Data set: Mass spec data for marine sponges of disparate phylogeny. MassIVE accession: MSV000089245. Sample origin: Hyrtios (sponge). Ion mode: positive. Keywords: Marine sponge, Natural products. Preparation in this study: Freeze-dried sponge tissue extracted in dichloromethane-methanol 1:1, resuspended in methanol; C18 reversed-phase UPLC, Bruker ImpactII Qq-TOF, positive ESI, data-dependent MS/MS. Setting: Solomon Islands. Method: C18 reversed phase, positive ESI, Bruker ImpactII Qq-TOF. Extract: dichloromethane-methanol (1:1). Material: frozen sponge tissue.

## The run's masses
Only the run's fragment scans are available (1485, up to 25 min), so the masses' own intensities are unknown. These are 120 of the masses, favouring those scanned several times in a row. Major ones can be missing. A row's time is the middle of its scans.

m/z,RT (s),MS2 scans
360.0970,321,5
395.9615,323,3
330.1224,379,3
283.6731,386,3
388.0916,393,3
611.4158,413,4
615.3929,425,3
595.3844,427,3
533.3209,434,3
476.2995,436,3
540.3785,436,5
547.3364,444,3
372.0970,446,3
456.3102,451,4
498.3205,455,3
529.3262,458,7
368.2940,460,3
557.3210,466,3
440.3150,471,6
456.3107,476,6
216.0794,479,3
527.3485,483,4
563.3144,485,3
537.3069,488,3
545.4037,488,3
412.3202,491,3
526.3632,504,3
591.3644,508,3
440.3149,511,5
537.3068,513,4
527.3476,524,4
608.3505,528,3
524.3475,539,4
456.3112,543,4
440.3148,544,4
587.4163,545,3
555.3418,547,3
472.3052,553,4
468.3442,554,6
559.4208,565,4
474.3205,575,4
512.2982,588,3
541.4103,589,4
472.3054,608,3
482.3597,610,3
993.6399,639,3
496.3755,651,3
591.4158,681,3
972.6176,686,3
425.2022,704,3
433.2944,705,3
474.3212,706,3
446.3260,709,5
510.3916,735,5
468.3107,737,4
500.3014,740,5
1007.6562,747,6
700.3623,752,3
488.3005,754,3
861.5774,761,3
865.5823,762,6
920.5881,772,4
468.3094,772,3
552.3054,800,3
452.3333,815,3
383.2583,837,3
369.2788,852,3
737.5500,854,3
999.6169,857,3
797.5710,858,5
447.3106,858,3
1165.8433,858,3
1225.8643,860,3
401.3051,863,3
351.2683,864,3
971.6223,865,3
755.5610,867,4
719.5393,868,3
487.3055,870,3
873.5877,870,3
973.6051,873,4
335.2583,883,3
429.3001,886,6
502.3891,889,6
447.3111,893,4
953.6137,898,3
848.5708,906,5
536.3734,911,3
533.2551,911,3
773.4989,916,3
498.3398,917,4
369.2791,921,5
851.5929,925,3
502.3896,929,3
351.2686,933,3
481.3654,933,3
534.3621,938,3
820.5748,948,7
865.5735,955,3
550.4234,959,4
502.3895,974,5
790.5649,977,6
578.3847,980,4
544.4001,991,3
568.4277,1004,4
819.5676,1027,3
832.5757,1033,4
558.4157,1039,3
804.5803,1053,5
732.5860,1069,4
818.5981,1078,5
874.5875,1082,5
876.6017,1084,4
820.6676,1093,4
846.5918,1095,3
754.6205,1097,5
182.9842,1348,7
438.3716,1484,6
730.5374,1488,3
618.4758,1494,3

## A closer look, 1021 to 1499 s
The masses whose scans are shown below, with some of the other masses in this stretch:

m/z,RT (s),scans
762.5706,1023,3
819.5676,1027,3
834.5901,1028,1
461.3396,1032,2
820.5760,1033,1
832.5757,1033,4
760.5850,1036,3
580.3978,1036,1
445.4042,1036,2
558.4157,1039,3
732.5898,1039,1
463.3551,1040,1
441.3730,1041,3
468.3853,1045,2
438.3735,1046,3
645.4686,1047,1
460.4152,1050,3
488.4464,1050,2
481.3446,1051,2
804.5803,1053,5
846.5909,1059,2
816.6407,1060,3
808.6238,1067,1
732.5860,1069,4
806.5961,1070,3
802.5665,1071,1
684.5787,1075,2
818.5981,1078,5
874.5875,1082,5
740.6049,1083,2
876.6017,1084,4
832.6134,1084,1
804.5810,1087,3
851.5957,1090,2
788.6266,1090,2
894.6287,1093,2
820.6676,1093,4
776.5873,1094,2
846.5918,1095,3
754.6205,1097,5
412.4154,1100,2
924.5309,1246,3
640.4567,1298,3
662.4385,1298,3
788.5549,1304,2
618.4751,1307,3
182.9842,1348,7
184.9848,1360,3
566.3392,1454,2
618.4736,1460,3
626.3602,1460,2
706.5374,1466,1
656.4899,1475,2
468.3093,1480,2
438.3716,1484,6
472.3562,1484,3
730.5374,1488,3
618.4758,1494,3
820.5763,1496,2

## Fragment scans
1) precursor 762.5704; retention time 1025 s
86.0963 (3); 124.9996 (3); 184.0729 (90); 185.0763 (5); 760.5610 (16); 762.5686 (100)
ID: A weak lead: PC 33:1;O, C41H81NO9P, [M]+. A better scan would help confirm this. Confidence 0.79.
Peak assignments:
  762.5686 C41H81NO9P+ (precursor)
  184.0729 C5H15NO4P+

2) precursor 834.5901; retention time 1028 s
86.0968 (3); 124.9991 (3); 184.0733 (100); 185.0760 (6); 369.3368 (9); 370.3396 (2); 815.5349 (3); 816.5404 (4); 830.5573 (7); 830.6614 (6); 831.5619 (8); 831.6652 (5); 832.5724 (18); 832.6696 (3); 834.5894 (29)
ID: Probably PC 40:7, C48H82NO8P, as [M+H]+. What was isolated is the M+2 isotope of that ion. Confidence 0.88.

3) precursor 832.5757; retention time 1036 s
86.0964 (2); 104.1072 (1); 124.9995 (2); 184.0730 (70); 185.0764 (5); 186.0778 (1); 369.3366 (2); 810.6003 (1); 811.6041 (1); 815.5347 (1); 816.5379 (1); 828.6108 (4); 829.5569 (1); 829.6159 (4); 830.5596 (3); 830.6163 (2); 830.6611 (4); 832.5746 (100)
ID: Tentative composition C46H84NNaO8P+. Another ion of the same compound would help confirm this. Confidence 0.73.

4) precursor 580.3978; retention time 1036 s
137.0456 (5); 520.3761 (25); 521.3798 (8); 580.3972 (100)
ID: Tentative composition C34H55NNaO5+. Confidence 0.52.
Possible structures for C34H55NO5 [M+Na]+ (probability):
  COC(=O)C12CCC(C(C)NC(C)=O)C1C1CCC3C4(C)CCC(OC(C)=O)C(C)(C)C4CCC3(C)C1(C)CC2: 0.37
  something else: 0.63
Peak assignments:
  580.3972 C34H55NNaO5+ (precursor)
  520.3761 C32H51NNaO3+ (C2H4O2 lost)

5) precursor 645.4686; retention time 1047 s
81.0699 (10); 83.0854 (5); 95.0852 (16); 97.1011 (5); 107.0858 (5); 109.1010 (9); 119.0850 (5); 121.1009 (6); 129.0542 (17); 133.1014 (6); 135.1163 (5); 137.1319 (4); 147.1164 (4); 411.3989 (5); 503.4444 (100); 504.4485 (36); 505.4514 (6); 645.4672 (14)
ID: Tentative composition C37H66NaO7+. Confidence 0.52.
Peak assignments:
  645.4672 C37H66NaO7+ (precursor)
  411.3989 C30H51+
  147.1164 C11H15+
  137.1319 C10H17+
  135.1163 C10H15+
  133.1014 C10H13+
  129.0542 C6H9O3+
  121.1009 C9H13+
  119.0850 C9H11+
  109.1010 C8H13+
  107.0858 C8H11+
  97.1011 C7H13+
  95.0852 C7H11+
  83.0854 C6H11+
  81.0699 C6H9+

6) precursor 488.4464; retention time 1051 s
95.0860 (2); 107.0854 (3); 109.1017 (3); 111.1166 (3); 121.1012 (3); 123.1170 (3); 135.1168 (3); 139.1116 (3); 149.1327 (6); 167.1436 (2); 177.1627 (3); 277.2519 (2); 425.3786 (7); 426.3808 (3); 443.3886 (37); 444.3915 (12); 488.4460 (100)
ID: Tentative composition C32H58NO2+. Confidence 0.64.
Peak assignments:
  488.4460 C32H58NO2+ (precursor)
  443.3886 C30H51O2+ (C2H7N lost)
  425.3786 C30H49O+
  277.2519 C19H33O+
  177.1627 C13H21+
  167.1436 C11H19O+
  149.1327 C11H17+
  139.1116 C9H15O+
  135.1168 C10H15+
  123.1170 C9H15+
  121.1012 C9H13+
  111.1166 C8H15+
  109.1017 C8H13+
  107.0854 C8H11+
  95.0860 C7H11+

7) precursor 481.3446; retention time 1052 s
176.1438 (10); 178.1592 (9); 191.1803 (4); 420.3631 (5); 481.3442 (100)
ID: Composition C30H50KO2+; not identified further. Another ion of the same compound would help confirm this.

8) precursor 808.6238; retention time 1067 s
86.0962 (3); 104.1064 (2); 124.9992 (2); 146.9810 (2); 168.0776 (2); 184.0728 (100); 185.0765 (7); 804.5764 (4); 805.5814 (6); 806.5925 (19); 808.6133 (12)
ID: Tentative composition C47H87NO7P+.
Peak assignments:
  808.6133 C47H87NO7P+ (precursor)
  184.0728 C5H15NO4P+

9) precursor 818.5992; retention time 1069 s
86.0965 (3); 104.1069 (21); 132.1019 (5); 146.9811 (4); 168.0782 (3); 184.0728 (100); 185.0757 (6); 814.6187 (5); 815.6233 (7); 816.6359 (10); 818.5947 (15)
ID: Tentative composition C48H85NO7P+. A better scan would help confirm this. Confidence 0.52.
Peak assignments:
  818.5947 C48H85NO7P+ (precursor)
  184.0728 C5H15NO4P+
  132.1019 C6H14NO2+
  104.1069 C5H14NO+

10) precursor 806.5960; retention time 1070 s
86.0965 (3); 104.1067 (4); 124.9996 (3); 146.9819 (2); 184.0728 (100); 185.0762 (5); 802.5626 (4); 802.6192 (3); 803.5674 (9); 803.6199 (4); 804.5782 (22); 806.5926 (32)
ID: A weak lead: PS 37:0, C43H84NO10P, [M+H]+. Confidence 0.61.
Peak assignments:
  806.5926 C43H85NO10P+ (precursor)
  184.0728 C5H15NO4P+
  104.1067 C5H14NO+

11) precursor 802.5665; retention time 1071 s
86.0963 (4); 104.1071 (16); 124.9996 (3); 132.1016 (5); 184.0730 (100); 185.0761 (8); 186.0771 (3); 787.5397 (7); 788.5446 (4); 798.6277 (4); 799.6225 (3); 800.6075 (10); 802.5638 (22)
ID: Tentative composition C43H81NO10P+.
Peak assignments:
  802.5638 C43H81NO10P+ (precursor)
  788.5446 C42H79NO10P+ (CH2 lost)
  184.0730 C5H15NO4P+
  132.1016 C6H14NO2+
  104.1071 C5H14NO+
  86.0963 C5H12N+

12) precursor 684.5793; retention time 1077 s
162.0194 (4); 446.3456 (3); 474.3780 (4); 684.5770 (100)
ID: Tentative composition C40H78NO7+.
Peak assignments:
  684.5770 C40H78NO7+ (precursor)
  474.3780 C26H52NO6+
  446.3456 C24H48NO6+

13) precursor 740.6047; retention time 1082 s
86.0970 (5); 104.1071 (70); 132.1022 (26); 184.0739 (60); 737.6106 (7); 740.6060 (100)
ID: Fragments with one fitting formula: 104.1071 C5H14NO+, 86.0970 C5H12N+. Often a marker: 104.1071 (choline); isomers are possible. Ranked ion formulas (unconfirmed): C43H82NO8+, score 0.46.

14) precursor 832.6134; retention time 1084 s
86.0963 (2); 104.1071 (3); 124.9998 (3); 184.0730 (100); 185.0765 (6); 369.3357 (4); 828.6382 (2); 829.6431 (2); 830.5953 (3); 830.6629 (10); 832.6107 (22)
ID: C49H87NO7P+; most likely C49H86NO7P as [M+H]+. No structure assigned. Confidence 0.85. Class: Glycerophospholipids.
Peak assignments:
  832.6107 C49H87NO7P+ (precursor)
  184.0730 C5H15NO4P+

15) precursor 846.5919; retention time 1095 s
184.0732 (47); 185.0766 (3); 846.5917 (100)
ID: Tentative composition C47H86NNaO8P+. Another ion of the same compound would help confirm this. Confidence 0.77.

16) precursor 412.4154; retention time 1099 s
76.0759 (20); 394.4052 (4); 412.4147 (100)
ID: C26H54NO2+; most likely C26H53NO2 as [M+H]+. No structure assigned. Confidence 0.99. Class: Fatty Acyls.
Possible structures for C26H53NO2 [M+H]+ (probability):
  N-(3-hydroxypropyl)tricosanamide, CCCCCCCCCCCCCCCCCCCCCCC(=O)NCCCO: 0.43
  N-(2-hydroxypropyl)tricosanamide, CCCCCCCCCCCCCCCCCCCCCCC(=O)NCC(C)O: 0.19
  something else: 0.38
Peak assignments:
  412.4147 C26H54NO2+ (precursor)
  394.4052 C26H52NO+ (H2O lost)
  76.0759 C3H10NO+

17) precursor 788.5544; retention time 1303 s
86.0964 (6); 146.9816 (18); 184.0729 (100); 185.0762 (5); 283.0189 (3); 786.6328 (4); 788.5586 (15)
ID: Tentative composition C44H80NNaO7P+. A better scan would help confirm this. Confidence 0.76.
Peak assignments:
  788.5586 C44H80NNaO7P+ (precursor)
  146.9816 C2H5NaO4P+
  86.0964 C5H12N+

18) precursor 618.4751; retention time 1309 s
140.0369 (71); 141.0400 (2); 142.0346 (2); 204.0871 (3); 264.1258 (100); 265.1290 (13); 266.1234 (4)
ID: Ranked ion formulas (unconfirmed): C34H68NO6S+, score 0.36.

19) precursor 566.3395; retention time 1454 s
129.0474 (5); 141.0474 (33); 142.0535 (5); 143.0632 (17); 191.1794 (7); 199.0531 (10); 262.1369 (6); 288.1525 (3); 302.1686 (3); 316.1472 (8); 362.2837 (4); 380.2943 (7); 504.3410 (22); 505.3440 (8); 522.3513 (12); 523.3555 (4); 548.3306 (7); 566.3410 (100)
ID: Neutral losses: H2O to 548.3306, CO2 to 522.3513.

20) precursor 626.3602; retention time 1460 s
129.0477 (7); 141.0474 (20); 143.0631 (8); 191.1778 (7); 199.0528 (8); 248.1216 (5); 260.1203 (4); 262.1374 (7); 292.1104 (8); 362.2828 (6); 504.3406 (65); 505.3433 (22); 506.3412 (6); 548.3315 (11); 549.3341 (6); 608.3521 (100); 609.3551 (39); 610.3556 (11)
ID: Tentative composition C35H52N3O5S+. Confidence 0.51.
Peak assignments:
  608.3521 C35H50N3O4S+ (H2O lost)
  548.3315 C33H46N3O2S+ (C2H6O3 lost)
  248.1216 C13H18N3S+
  143.0631 C6H11N2S+
  141.0474 C6H9N2S+
  129.0477 C5H9N2S+

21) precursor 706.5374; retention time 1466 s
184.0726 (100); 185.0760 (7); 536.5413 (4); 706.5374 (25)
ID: C38H77NO8P+; most likely C38H76NO8P as [M+H]+. No structure assigned. Confidence 0.89. Class: Glycerophospholipids.
Peak assignments:
  706.5374 C38H77NO8P+ (precursor)
  184.0726 C5H15NO4P+

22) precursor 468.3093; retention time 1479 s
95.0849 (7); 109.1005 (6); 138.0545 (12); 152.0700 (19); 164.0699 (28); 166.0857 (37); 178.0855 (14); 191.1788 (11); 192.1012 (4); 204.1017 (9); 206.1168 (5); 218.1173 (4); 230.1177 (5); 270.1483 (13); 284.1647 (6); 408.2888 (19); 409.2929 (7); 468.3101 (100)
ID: C29H42NO4+; most likely C29H41NO4 as [M+H]+. No structure assigned. Confidence 0.76. Class: Prenol lipids.
Peak assignments:
  468.3101 C29H42NO4+ (precursor)
  408.2888 C27H38NO2+ (C2H4O2 lost)
  284.1647 C18H22NO2+
  270.1483 C17H20NO2+
  230.1177 C14H16NO2+
  218.1173 C13H16NO2+
  206.1168 C12H16NO2+
  204.1017 C12H14NO2+
  192.1012 C11H14NO2+
  178.0855 C10H12NO2+
  166.0857 C9H12NO2+
  164.0699 C9H10NO2+
  152.0700 C8H10NO2+
  138.0545 C7H8NO2+
  109.1005 C8H13+
  95.0849 C7H11+

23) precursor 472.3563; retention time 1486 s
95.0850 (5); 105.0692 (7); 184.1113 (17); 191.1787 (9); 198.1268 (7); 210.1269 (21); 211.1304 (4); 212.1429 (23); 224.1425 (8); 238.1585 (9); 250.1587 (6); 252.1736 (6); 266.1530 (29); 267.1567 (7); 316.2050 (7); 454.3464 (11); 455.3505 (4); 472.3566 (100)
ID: C33H46NO+; most likely C33H45NO as [M+H]+. No structure assigned. Confidence 0.76.
Possible structures for C33H45NO [M+H]+ (probability):
  CC1(C)CCCC2(C)C1CCC1(C)C3CCc4cn(CCc5ccccc5)cc4C3(C)C(=O)CC21 (in silico): 0.18
  something else: 0.82
Peak assignments:
  472.3566 C33H46NO+ (precursor)
  454.3464 C33H44N+ (H2O lost)
  316.2050 C23H26N+
  266.1530 C18H20NO+
  252.1736 C18H22N+
  250.1587 C18H20N+
  238.1585 C17H20N+
  224.1425 C16H18N+
  212.1429 C15H18N+
  210.1269 C15H16N+
  198.1268 C14H16N+
  184.1113 C13H14N+
  105.0692 C8H9+
  95.0850 C7H11+

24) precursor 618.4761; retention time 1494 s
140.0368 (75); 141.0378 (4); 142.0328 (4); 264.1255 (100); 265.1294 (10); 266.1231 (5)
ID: Ranked ion formulas (unconfirmed): C34H68NO6S+, score 0.30.

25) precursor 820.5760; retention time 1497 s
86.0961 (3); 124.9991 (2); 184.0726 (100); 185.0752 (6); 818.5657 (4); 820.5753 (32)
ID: Tentative composition C43H83NO11P+. Confidence 0.63. Class: Glycerophospholipids.
Peak assignments:
  820.5753 C43H83NO11P+ (precursor)
  184.0726 C5H15NO4P+

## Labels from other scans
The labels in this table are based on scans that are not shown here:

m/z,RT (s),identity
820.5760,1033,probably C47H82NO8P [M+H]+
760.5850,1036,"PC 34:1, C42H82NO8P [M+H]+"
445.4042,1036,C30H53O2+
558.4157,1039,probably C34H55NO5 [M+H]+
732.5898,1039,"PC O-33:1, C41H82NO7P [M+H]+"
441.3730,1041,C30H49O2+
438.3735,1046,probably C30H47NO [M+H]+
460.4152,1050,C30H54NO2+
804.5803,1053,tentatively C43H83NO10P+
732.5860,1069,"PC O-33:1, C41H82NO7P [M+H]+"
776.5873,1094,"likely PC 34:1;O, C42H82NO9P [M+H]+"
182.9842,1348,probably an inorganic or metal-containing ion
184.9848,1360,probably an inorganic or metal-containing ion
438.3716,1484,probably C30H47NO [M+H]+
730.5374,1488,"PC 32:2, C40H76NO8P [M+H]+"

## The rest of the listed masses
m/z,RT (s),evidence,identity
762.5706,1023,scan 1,"tentatively PC 33:1;O, C41H81NO9P [M]+"
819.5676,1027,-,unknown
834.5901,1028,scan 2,perhaps an isotope peak of C48H83NO8P+
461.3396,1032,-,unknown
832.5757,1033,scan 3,tentatively C46H84NNaO8P+
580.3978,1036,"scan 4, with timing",probably [M+Na]+ of the molecule that gives 558.4157 (C34H55NO5)
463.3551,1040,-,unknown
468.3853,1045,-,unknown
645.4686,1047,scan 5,tentatively C37H66NaO7+
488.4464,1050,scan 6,tentatively C32H58NO2+
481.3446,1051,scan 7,probably C30H50KO2+
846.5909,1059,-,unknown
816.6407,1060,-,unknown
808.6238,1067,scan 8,tentatively C47H87NO7P+
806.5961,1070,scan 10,"tentatively PS 37:0, C43H84NO10P [M+H]+"
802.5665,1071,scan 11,tentatively C43H81NO10P+
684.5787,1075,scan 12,tentatively C40H78NO7+
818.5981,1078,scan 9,tentatively C48H85NO7P+
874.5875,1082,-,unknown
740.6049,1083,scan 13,unknown
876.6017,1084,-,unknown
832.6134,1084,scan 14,probably C49H86NO7P [M+H]+
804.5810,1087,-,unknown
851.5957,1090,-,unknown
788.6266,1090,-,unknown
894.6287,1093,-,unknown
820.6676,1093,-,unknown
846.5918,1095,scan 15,tentatively C47H86NNaO8P+
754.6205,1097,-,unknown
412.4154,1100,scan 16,probably C26H53NO2 [M+H]+
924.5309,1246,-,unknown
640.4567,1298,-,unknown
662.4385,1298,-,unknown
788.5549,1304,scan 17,tentatively C44H80NNaO7P+
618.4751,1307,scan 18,unknown
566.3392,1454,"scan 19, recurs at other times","unknown (perhaps background, or a peak's tail)"
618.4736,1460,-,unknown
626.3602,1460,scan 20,tentatively C35H52N3O5S+
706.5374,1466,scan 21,probably C38H76NO8P [M+H]+
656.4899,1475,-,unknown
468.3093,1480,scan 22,probably C29H41NO4 [M+H]+
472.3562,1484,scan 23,probably C33H45NO [M+H]+
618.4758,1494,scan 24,unknown
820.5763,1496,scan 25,tentatively C43H83NO11P+

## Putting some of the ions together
- At 1039 s, 2 masses probably come from one molecule, C34H55NO5: 558.4157 [M+H]+ and 580.3978 [M+Na]+.